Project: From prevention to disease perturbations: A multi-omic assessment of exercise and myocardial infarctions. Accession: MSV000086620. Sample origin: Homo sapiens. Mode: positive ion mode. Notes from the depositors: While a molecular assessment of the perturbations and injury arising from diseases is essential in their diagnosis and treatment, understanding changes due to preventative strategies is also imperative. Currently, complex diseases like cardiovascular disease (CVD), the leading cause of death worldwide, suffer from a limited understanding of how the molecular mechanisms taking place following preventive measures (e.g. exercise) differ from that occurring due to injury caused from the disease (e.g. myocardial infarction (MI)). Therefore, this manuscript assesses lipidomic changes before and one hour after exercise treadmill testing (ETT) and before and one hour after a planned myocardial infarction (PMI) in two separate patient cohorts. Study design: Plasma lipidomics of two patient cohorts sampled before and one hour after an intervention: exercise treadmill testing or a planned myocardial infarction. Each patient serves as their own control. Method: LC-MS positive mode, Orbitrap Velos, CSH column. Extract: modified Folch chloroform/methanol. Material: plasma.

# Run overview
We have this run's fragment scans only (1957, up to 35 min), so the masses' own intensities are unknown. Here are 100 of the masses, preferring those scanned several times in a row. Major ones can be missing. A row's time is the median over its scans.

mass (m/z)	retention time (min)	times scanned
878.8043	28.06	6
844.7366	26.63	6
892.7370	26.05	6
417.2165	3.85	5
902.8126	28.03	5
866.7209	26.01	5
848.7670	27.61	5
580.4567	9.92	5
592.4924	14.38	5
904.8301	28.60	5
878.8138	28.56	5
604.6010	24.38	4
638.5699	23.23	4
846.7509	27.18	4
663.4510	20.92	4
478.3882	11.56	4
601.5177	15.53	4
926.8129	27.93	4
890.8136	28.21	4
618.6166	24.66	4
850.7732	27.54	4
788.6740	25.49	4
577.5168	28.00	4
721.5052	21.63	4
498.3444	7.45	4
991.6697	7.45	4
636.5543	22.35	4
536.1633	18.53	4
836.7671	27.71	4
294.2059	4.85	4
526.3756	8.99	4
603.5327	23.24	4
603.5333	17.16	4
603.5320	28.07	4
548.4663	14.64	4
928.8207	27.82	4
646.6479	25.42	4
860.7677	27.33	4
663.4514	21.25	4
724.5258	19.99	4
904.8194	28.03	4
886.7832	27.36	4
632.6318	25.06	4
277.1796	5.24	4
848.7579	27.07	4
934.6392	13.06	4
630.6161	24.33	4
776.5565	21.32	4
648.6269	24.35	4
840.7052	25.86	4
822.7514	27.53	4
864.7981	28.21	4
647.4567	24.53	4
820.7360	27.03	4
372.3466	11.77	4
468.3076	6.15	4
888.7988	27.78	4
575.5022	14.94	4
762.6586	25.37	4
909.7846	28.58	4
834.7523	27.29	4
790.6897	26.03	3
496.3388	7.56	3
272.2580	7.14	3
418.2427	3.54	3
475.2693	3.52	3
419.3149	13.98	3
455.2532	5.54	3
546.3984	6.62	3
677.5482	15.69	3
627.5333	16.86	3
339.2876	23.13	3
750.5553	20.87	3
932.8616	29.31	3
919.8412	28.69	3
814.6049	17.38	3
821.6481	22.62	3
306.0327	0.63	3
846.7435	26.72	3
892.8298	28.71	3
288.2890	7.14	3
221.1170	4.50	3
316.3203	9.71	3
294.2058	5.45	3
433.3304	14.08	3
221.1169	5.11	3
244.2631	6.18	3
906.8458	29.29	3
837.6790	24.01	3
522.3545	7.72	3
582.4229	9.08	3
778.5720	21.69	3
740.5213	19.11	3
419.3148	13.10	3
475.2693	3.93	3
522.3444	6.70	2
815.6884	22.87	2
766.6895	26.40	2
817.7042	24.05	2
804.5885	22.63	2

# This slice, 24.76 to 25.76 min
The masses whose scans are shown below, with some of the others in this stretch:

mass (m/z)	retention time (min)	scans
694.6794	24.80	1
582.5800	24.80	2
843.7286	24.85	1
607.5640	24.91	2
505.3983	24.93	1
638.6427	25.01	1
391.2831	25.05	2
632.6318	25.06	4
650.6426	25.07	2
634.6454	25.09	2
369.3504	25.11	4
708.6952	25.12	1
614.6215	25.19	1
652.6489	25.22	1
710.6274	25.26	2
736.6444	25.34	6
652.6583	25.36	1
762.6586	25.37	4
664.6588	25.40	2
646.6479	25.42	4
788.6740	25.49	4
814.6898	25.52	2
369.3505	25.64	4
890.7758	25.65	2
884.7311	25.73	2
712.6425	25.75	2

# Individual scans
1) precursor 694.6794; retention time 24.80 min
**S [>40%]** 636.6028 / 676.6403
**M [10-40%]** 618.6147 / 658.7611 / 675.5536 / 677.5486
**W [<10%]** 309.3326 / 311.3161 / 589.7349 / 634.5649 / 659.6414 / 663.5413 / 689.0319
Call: Reads as inorganic or metal-containing ion. Estimated probability 0.65.

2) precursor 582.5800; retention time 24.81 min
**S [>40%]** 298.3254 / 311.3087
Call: Composition C37H76NO3+; not identified further. This scan alone may not settle the call.

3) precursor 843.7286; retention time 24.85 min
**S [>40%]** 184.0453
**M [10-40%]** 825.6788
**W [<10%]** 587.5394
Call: Tentative composition C49H100N2O6P+. This scan alone may not settle the call.

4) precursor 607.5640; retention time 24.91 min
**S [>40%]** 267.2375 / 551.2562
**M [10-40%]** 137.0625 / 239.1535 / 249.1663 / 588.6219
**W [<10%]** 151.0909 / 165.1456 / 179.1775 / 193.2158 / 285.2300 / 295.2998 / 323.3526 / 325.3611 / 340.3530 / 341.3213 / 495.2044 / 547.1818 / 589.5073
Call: Composition C39H75O4+; not identified further. This scan alone may not settle the call.

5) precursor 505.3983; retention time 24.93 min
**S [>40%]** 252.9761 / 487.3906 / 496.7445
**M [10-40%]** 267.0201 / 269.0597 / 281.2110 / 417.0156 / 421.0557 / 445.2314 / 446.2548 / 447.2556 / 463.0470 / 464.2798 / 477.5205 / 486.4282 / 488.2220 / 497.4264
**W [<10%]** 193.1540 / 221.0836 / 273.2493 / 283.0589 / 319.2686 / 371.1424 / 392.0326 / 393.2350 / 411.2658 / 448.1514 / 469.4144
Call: Tentative composition C30H53N2O4+. Much of the strong signal is not assigned to this ion.

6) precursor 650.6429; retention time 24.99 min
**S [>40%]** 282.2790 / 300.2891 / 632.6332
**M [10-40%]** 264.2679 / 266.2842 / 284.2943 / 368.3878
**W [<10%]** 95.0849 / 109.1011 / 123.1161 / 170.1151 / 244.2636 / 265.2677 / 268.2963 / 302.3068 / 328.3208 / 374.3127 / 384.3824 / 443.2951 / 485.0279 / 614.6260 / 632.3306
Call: A weak lead: Cer 42:1;O2, C42H83NO3, [M+H]+. Estimated probability 0.52.
Annotated peaks: 632.6332: C42H82NO2+ (H2O lost) | 384.3824: C24H50NO2+ | 368.3878: C24H50NO+ | 328.3208: C20H42NO2+ | 300.2891: C18H38NO2+ | 284.2943: C18H38NO+ | 282.2790: C18H36NO+ | 266.2842: C18H36N+ | 264.2679: C18H34N+ | 244.2636: C15H34NO+ | 123.1161: C9H15+ | 109.1011: C8H13+ | 95.0849: C7H11+

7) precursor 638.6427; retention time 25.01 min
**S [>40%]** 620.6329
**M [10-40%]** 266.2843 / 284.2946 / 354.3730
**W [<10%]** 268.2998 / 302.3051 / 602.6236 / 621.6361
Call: Probably Cer 41:0;O2, C41H83NO3, as [M+H]+. Estimated probability 0.82.
Annotated peaks: 620.6329: C41H82NO2+ (H2O lost) | 602.6236: C41H80NO+ (2 H2O lost) | 354.3730: C23H48NO+ | 302.3051: C18H40NO2+ | 284.2946: C18H38NO+ | 268.2998: C18H38N+ | 266.2843: C18H36N+

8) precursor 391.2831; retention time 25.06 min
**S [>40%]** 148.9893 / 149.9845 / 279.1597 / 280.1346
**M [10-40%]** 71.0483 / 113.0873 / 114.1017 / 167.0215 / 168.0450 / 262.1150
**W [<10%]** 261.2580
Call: Tentative composition C24H39O4+. Much of the strong signal is not assigned to this ion.

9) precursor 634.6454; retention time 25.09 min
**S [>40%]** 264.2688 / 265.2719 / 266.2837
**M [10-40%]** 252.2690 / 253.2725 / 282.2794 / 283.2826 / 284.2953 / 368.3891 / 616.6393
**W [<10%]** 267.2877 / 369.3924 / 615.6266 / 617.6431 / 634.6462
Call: Tentative composition C42H84NO2+. Estimated probability 0.59.
Annotated peaks: 634.6462: C42H84NO2+ precursor | 616.6393: C42H82NO+ (H2O lost) | 368.3891: C24H50NO+ | 284.2953: C18H38NO+ | 282.2794: C18H36NO+ | 266.2837: C18H36N+ | 264.2688: C18H34N+ | 252.2690: C17H34N+
Candidates for C42H83NO2 [M+H]+, with the chance of each: N-[(E,2S,3R)-3-hydroxyoctadec-4-en-2-yl]tetracosanamide, CCCCCCCCCCCCCC=CC(O)C(C)NC(=O)CCCCCCCCCCCCCCCCCCCCCCC: 0.12 | CCCCCCCCCCCCCC=CC(O)CCNC(=O)CCCCCCCCCCCCCCCCCCCCCCC (in silico): 0.05 | CCCCCCCCCCCCCC=CCC(CO)NC(=O)CCCCCCCCCCCCCCCCCCCCCCC (in silico): 0.03 | none of these: 0.80

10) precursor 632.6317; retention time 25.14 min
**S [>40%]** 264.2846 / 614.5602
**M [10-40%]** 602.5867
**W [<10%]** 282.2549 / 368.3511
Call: Tentative composition C42H82NO2+. This scan alone may not settle the call. Much of the strong signal is not assigned to this ion.

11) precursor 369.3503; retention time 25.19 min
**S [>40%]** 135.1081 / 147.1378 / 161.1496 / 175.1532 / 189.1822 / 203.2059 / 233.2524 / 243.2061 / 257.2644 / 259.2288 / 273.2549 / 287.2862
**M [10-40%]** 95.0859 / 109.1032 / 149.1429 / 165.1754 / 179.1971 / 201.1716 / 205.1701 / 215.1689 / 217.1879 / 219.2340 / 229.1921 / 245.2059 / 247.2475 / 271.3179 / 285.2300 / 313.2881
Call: Tentative composition C27H45+. This scan alone may not settle the call. Much of the strong signal is not assigned to this ion.

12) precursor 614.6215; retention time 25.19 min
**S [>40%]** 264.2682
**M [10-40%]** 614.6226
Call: A weak lead: Cer 42:1;O2, C42H83NO3, [M+H-2H2O]+. Estimated probability 0.59.
Annotated peaks: 614.6226: C42H80NO+ precursor | 264.2682: C18H34N+

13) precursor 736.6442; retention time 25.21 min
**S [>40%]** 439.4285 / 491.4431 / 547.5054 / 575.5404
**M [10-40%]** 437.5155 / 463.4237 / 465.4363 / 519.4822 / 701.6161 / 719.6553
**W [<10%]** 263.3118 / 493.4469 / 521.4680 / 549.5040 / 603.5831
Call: Composition C45H86NO6+; not identified further. This scan alone may not settle the call.

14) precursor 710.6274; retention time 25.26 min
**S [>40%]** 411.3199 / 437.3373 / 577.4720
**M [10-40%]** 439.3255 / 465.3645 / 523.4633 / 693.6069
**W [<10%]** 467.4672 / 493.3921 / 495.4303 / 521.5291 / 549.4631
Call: Tentative composition C43H84NO6+. This scan alone may not settle the call. Much of the strong signal is not assigned to this ion.

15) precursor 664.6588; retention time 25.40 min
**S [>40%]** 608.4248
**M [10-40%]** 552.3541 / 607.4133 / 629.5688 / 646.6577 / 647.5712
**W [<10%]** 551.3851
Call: Tentative composition C43H86NO3+. This scan alone may not settle the call. Much of the strong signal is not assigned to this ion.

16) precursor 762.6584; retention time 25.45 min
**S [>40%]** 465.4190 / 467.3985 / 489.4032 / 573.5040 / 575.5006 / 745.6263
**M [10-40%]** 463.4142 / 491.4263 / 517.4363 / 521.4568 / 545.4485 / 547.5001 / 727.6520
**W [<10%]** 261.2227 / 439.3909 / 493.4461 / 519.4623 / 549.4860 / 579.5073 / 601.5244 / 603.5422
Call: Tentative composition C47H88NO6+. Estimated probability 0.79.
Annotated peaks: 575.5006: C37H67O4+ | 549.4860: C35H65O4+ | 521.4568: C33H61O4+ | 519.4623: C30H63O6+ | 463.4142: C30H55O3+

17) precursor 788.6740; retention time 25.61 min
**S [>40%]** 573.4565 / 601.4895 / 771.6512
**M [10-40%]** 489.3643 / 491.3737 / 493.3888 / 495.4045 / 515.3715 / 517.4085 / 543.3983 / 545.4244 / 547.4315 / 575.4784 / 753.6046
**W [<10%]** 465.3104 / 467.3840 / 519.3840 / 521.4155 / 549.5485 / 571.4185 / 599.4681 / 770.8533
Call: C49H90NO6+; most likely C49H86O6 as [M+NH4]+. No structure assigned.

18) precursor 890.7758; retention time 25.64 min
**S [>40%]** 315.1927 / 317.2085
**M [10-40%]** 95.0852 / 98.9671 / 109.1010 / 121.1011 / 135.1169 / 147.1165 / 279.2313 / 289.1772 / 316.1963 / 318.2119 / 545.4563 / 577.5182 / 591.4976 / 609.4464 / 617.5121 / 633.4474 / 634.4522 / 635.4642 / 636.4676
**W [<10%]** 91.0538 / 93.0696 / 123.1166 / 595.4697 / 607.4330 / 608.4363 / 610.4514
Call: Tentative composition C55H104NO7+.

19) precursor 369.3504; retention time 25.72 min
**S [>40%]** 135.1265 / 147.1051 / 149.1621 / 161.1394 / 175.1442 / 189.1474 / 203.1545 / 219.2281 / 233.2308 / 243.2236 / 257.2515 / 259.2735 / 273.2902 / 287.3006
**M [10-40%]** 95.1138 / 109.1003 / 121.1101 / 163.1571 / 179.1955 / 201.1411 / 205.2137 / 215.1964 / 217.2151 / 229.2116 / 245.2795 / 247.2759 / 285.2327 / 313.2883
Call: Composition C27H45+; not identified further. This scan alone may not settle the call. Much of the strong signal is not assigned to this ion.

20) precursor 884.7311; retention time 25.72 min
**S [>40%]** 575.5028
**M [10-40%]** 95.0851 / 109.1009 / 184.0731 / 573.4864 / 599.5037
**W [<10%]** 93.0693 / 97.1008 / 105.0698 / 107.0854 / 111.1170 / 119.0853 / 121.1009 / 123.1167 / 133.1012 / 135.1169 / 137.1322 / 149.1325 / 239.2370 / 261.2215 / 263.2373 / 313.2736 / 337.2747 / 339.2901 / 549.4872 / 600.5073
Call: Tentative composition C55H98NO7+. Another ion of the same compound would help confirm this. Estimated probability 0.67.
Annotated peaks: 599.5037: C39H67O4+ | 575.5028: C37H67O4+ | 573.4864: C37H65O4+ | 549.4872: C35H65O4+ | 313.2736: C19H37O3+ | 263.2373: C18H31O+ | 239.2370: C16H31O+ | 149.1325: C11H17+ | 135.1169: C10H15+ | 133.1012: C10H13+ | 123.1167: C9H15+ | 121.1009: C9H13+ | 109.1009: C8H13+ | 107.0854: C8H11+ | 95.0851: C7H11+

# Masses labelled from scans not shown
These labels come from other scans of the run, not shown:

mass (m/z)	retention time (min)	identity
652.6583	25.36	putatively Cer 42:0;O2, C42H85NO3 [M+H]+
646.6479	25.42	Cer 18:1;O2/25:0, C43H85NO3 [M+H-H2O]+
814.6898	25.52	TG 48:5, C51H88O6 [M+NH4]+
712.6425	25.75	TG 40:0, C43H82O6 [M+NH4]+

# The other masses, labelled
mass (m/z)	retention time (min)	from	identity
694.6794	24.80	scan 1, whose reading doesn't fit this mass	unknown
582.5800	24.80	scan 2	probably C37H76NO3+
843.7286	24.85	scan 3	tentatively C49H100N2O6P+
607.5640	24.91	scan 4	probably C39H75O4+
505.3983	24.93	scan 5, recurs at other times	tentatively C30H53N2O4+ (the spectrum may be mixed) (perhaps background, or a peak's tail)
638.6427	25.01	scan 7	likely Cer 41:0;O2, C41H83NO3 [M+H]+
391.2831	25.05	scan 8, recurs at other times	tentatively C24H39O4+ (the spectrum may be mixed) (perhaps background, or a peak's tail)
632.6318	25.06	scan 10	tentatively C42H82NO2+ (the spectrum may be mixed)
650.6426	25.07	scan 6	tentatively Cer 42:1;O2, C42H83NO3 [M+H]+
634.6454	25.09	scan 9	tentatively C42H84NO2+
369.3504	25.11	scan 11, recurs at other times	tentatively C27H45+ (the spectrum may be mixed) (perhaps background, or a peak's tail)
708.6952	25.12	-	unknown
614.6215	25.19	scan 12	tentatively Cer 42:1;O2, C42H83NO3 [M+H-2H2O]+
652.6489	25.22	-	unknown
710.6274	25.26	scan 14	tentatively C43H84NO6+ (the spectrum may be mixed)
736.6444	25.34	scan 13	probably C45H86NO6+
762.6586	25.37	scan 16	tentatively C47H88NO6+
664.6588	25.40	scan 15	tentatively C43H86NO3+ (the spectrum may be mixed)
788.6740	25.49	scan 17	probably C49H86O6 [M+NH4]+
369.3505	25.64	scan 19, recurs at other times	probably C27H45+ (the spectrum may be mixed) (perhaps background, or a peak's tail)
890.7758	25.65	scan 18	tentatively C55H104NO7+
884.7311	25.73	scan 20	tentatively C55H98NO7+